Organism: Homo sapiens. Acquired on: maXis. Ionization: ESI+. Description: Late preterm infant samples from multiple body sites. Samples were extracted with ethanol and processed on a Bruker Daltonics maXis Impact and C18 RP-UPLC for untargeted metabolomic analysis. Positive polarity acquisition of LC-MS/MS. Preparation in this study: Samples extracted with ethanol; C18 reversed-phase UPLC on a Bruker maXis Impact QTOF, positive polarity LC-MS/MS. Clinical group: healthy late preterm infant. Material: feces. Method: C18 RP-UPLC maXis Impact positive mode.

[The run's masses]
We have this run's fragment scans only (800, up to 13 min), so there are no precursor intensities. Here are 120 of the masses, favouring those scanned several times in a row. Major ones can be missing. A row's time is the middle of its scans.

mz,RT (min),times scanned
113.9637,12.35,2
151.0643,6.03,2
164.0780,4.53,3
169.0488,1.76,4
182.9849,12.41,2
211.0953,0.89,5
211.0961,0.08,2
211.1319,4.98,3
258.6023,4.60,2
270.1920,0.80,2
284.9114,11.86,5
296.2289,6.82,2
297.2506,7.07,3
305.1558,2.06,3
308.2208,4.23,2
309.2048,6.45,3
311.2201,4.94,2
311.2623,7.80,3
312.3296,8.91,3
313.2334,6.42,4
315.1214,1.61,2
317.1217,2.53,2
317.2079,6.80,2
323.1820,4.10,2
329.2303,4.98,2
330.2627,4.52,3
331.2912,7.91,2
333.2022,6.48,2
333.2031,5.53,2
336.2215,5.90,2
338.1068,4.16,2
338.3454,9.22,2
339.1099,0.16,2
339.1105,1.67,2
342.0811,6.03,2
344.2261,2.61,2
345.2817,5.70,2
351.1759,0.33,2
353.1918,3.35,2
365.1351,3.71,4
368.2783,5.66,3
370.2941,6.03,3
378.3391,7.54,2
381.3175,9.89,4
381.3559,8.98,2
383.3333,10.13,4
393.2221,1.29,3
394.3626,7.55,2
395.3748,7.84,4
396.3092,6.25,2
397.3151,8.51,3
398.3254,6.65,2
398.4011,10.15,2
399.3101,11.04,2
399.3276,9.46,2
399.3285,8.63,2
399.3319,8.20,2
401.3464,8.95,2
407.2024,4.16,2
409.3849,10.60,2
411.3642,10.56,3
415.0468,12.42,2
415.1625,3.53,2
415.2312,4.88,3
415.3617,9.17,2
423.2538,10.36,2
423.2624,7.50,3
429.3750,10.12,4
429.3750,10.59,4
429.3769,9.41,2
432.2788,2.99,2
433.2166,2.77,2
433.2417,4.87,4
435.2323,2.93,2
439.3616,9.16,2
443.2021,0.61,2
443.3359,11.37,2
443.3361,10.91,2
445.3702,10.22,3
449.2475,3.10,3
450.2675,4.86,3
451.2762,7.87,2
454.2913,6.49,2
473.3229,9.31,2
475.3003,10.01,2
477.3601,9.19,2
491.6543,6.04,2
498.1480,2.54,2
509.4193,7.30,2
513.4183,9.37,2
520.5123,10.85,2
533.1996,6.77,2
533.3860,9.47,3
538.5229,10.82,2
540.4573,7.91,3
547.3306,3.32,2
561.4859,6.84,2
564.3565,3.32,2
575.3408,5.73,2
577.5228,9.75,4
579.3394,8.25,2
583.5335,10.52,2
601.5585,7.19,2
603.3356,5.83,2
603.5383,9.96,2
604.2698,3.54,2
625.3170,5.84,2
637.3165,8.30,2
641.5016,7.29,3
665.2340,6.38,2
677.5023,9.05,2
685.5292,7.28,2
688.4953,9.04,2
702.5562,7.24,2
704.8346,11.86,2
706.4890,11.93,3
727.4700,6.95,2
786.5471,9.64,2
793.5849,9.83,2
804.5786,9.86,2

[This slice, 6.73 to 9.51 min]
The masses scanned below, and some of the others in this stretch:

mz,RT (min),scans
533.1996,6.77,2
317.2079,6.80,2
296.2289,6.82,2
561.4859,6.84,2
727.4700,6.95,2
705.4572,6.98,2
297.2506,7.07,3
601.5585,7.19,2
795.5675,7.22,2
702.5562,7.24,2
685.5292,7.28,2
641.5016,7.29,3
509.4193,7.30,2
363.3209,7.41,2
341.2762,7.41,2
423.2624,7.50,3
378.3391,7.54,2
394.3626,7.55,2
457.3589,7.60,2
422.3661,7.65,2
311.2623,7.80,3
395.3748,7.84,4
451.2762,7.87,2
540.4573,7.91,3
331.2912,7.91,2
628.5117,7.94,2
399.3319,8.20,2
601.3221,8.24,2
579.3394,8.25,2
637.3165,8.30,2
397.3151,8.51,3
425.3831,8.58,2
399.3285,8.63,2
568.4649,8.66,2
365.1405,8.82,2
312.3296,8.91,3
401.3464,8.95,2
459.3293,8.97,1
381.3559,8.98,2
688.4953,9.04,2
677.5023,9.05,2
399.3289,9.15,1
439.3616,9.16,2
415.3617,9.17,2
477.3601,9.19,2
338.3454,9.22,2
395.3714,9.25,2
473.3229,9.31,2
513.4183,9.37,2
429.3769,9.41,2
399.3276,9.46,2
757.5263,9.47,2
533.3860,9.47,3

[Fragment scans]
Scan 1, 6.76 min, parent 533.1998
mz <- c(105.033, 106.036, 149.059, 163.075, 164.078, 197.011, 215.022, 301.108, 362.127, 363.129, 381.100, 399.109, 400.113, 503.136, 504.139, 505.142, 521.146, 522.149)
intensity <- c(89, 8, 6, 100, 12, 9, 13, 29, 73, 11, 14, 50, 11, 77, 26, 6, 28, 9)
Ion formula probably C26H26FN8O4+. This spectrum alone may not be enough to confirm it. Estimated probability 0.56.
Possible structures for C26H25FN8O4 [M+H]+ (probability):
C#CCN(Cc1cc2c(=O)[nH]c(C)nc2cc1C)c1ccc(C(=O)NC(CCc2nn[nH]n2)C(=O)O)c(F)c1: 0.43
something else: 0.57

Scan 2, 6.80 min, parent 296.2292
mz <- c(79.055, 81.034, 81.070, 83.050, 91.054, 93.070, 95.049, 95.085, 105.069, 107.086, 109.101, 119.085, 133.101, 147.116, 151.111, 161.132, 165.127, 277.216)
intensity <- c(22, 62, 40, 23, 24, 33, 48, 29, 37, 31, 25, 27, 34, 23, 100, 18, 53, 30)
Tentatively the lipid FA 18:3;O (C18H30O3, [M+H]+). The selected precursor is its M+1 isotope peak. Estimated probability 0.65.

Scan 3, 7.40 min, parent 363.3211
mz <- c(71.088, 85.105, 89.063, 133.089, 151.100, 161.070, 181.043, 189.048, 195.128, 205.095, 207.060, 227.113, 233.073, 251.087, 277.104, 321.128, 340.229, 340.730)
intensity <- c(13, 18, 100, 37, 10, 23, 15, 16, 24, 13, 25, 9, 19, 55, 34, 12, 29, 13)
Ion formula probably C22H44NaO2+. Another ion of the same compound would help confirm this.

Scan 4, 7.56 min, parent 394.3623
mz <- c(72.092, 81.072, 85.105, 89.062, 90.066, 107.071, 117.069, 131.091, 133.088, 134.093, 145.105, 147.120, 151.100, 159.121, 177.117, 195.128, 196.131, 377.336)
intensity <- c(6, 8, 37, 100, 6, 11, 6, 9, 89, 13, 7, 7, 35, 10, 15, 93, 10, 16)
Precursor loses NH3 to 377.336. Fragments with one fitting formula: 117.069 C9H9+.

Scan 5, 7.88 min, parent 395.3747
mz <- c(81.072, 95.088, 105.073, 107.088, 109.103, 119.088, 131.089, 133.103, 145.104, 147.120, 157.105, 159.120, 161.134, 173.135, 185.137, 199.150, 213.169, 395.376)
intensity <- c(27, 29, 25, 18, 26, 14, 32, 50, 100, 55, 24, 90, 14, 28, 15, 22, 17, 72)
No confident match or formula.

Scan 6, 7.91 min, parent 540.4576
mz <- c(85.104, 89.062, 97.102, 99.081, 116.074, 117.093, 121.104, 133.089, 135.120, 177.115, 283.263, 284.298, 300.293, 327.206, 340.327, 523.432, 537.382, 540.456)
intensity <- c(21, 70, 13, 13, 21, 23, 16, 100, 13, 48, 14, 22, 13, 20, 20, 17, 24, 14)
Ion formula probably C32H62NO5+. A better scan would help confirm this.

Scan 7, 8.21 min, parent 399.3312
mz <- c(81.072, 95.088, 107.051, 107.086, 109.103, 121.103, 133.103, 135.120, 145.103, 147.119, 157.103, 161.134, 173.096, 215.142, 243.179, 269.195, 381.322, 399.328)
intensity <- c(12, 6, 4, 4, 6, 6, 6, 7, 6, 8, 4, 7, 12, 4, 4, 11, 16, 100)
Precursor loses H2O to 381.322. Fragments with one fitting formula: 107.086 C8H11+.

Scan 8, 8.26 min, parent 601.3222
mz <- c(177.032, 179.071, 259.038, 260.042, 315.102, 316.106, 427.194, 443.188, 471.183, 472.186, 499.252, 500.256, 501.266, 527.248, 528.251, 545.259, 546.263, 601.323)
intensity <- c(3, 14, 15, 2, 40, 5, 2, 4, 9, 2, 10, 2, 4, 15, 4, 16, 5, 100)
Precursor loses C4H8 to 545.259. Formula candidates: C30H49O12+ 0.23.

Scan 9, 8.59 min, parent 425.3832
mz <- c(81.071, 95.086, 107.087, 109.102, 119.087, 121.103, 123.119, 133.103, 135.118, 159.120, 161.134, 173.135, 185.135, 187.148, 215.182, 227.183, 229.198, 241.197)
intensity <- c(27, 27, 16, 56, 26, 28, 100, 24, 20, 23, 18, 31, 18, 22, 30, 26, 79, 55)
Fragments with one fitting formula: 109.102 C8H13+, 95.086 C7H11+.

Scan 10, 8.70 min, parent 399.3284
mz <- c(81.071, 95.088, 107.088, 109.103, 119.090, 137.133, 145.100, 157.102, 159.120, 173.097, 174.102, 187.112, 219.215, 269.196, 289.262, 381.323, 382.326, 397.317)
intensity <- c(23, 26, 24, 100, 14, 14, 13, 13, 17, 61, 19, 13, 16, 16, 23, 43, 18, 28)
Fragments with one fitting formula: 157.102 C12H13+, 137.133 C10H17+.

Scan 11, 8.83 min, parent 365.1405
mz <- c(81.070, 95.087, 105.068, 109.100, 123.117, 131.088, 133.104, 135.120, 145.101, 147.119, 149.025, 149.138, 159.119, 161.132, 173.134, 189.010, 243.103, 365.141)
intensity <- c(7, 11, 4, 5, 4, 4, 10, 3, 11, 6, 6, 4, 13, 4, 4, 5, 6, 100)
Fragments with one fitting formula: 161.132 C12H17+, 149.138 C5H17N4O+, 145.101 C11H13+, 123.117 C9H15+, 95.087 C7H11+, 81.070 C6H9+. Formula candidates: C20H21N4OS+ 0.13.

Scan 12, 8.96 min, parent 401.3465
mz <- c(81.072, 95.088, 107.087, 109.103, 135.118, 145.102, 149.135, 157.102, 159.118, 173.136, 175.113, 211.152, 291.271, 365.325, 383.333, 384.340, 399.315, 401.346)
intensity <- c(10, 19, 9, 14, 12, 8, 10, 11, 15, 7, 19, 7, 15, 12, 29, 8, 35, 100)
Precursor loses H2O to 383.333, 2 H2O to 365.325. Fragments with one fitting formula: 145.102 C11H13+.

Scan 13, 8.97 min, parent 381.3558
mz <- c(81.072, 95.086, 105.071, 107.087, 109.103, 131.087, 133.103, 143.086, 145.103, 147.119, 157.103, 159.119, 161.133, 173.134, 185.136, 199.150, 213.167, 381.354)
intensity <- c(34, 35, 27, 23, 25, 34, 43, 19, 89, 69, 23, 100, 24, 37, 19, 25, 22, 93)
Fragments with one fitting formula: 143.086 C11H11+, 95.086 C7H11+.

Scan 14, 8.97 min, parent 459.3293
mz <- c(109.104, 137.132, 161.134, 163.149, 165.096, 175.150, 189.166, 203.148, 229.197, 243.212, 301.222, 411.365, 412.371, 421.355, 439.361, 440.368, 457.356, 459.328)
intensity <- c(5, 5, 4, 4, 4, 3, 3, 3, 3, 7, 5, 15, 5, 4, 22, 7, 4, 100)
Fragments with one fitting formula: 163.149 C12H19+, 137.132 C10H17+.

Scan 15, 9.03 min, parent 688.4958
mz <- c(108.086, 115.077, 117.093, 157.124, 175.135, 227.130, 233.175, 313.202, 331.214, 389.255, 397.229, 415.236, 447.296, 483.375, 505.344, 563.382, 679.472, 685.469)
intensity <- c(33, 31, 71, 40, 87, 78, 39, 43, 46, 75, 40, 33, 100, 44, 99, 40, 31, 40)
Ion formula probably C37H70NO10+. Another ion of the same compound would help confirm this. Estimated probability 0.73.
Assigned peaks:
563.382 = C29H55O10+
447.296 = C23H43O8+
389.255 = C20H37O7+
313.202 = C17H29O5+
233.175 = C12H25O4+

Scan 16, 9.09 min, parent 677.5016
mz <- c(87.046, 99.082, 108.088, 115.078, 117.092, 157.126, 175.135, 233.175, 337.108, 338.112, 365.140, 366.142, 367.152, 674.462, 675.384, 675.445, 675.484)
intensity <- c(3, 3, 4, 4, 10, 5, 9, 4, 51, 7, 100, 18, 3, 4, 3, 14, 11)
Ion formula probably C37H70N2NaO7+. A better scan would help confirm this.

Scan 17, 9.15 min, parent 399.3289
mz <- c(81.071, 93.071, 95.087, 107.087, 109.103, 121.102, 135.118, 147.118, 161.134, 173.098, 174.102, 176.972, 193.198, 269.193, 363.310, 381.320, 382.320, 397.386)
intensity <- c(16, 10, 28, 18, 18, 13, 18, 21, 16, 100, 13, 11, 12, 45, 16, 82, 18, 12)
Precursor loses H2O to 381.320, 2 H2O to 363.310. Fragments with one fitting formula: 135.118 C10H15+, 121.102 C9H13+, 93.071 C7H9+.

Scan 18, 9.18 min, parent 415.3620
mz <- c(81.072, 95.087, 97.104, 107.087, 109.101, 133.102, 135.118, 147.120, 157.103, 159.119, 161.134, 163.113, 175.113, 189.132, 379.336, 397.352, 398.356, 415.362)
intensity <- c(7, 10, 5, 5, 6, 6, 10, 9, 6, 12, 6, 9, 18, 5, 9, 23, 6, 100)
Precursor loses H2O to 397.352. Fragments with one fitting formula: 135.118 C10H15+, 109.101 C8H13+.

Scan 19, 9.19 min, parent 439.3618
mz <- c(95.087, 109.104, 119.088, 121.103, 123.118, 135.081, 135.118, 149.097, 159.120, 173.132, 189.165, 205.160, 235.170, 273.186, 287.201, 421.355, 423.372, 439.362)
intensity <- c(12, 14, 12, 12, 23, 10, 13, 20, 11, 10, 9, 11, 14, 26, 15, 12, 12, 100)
Fragments with one fitting formula: 135.118 C10H15+, 135.081 C9H11O+.

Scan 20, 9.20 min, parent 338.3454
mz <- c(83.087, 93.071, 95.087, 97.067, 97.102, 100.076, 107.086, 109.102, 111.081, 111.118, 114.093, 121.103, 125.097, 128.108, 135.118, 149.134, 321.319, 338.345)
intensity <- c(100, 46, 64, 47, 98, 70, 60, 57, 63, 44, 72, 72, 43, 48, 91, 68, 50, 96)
Precursor loses NH3 to 321.319. Fragments with one fitting formula: 111.118 C8H15+, 111.081 C7H11O+, 109.102 C8H13+, 107.086 C8H11+, 100.076 C5H10NO+, 95.087 C7H11+.

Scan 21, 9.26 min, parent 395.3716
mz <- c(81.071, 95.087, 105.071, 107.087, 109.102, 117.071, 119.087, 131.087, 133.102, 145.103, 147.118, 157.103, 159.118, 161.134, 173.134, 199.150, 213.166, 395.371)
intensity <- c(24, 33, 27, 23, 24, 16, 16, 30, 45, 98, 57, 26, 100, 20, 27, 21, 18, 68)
Fragments with one fitting formula: 109.102 C8H13+, 107.087 C8H11+, 95.087 C7H11+.

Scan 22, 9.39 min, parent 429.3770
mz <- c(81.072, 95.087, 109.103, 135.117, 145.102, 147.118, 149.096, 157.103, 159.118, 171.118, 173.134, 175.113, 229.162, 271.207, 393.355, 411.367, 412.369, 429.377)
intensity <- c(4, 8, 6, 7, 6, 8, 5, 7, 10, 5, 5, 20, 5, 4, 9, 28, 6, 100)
Precursor loses H2O to 411.367, 2 H2O to 393.355. Fragments with one fitting formula: 149.096 C10H13O+, 135.117 C10H15+, 95.087 C7H11+.

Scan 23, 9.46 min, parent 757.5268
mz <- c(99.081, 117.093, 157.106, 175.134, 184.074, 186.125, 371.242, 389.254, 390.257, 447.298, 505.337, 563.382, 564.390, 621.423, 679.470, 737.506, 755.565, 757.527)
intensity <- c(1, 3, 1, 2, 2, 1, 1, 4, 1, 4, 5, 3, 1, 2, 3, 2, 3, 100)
Ion formula probably C42H75N2NaO6P+. Another ion of the same compound would help confirm this. Estimated probability 0.73.
Assigned peaks:
757.527 = precursor
186.125 = C11H17NNa+
99.081 = C6H11O+

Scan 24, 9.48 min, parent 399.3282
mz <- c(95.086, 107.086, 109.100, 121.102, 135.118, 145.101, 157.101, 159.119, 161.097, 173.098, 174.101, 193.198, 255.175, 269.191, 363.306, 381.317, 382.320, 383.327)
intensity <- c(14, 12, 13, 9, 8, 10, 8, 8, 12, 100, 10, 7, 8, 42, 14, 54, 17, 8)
Ion formula probably C27H43O2+. A better scan would help confirm this. Estimated probability 0.89.
Assigned peaks:
381.317 = C27H41O+ loss of H2O
363.306 = C27H39+ loss of 2 H2O
269.191 = C19H25O+
255.175 = C18H23O+
157.101 = C12H13+
145.101 = C11H13+
121.102 = C9H13+
109.100 = C8H13+
107.086 = C8H11+
95.086 = C7H11+
Possible structures for C27H42O2 [M+H]+ (probability):
CC(C)CCCC(C)C1CCC2C3=C(CCC21C)C1(C)CCC(O)CC1=CC3=O: 0.09
CC(C)CCCC(C)C1CCC2C3C=CC4=CC(=O)C(O)CC4(C)C3CCC12C: 0.03
something else: 0.88

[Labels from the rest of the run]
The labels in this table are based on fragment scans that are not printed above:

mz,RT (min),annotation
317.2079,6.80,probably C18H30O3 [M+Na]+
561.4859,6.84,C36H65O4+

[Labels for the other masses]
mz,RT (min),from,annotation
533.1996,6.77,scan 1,tentatively C26H26FN8O4+
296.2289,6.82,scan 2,perhaps an isotope peak of C18H31O3+
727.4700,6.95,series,"probably a PEG-type polymer or detergent, one of a series 44.026 Da apart in neutral mass"
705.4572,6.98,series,"probably a PEG-type polymer or detergent, one of a series 44.026 Da apart in neutral mass"
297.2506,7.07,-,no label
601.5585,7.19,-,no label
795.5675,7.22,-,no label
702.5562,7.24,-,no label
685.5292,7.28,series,"probably a PEG-type polymer or detergent, one of a series 44.026 Da apart in neutral mass"
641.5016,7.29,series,"probably a PEG-type polymer or detergent, one of a series 44.026 Da apart in neutral mass"
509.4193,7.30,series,"probably a PEG-type polymer or detergent, one of a series 44.026 Da apart in neutral mass"
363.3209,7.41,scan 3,tentatively C22H44NaO2+
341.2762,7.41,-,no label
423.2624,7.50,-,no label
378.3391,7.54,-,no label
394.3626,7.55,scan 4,no label
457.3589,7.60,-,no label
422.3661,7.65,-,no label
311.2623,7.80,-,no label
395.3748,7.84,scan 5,no label
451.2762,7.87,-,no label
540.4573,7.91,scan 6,tentatively C32H62NO5+
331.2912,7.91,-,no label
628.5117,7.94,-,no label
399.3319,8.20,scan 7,no label
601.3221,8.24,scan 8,no label
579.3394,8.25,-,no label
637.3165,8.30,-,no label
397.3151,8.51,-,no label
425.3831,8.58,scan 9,no label
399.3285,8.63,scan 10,no label
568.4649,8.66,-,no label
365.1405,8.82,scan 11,no label
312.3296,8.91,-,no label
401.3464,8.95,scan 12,no label
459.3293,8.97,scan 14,no label
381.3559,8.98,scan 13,no label
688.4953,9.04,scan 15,tentatively C37H70NO10+
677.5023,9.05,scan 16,tentatively C37H70N2NaO7+
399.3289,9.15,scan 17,no label
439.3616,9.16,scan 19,no label
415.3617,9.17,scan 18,no label
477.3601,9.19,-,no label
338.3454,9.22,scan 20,no label
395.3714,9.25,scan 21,no label
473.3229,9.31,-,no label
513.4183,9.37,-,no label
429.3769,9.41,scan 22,no label
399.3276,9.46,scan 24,tentatively C27H43O2+
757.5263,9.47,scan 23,tentatively C42H75N2NaO6P+
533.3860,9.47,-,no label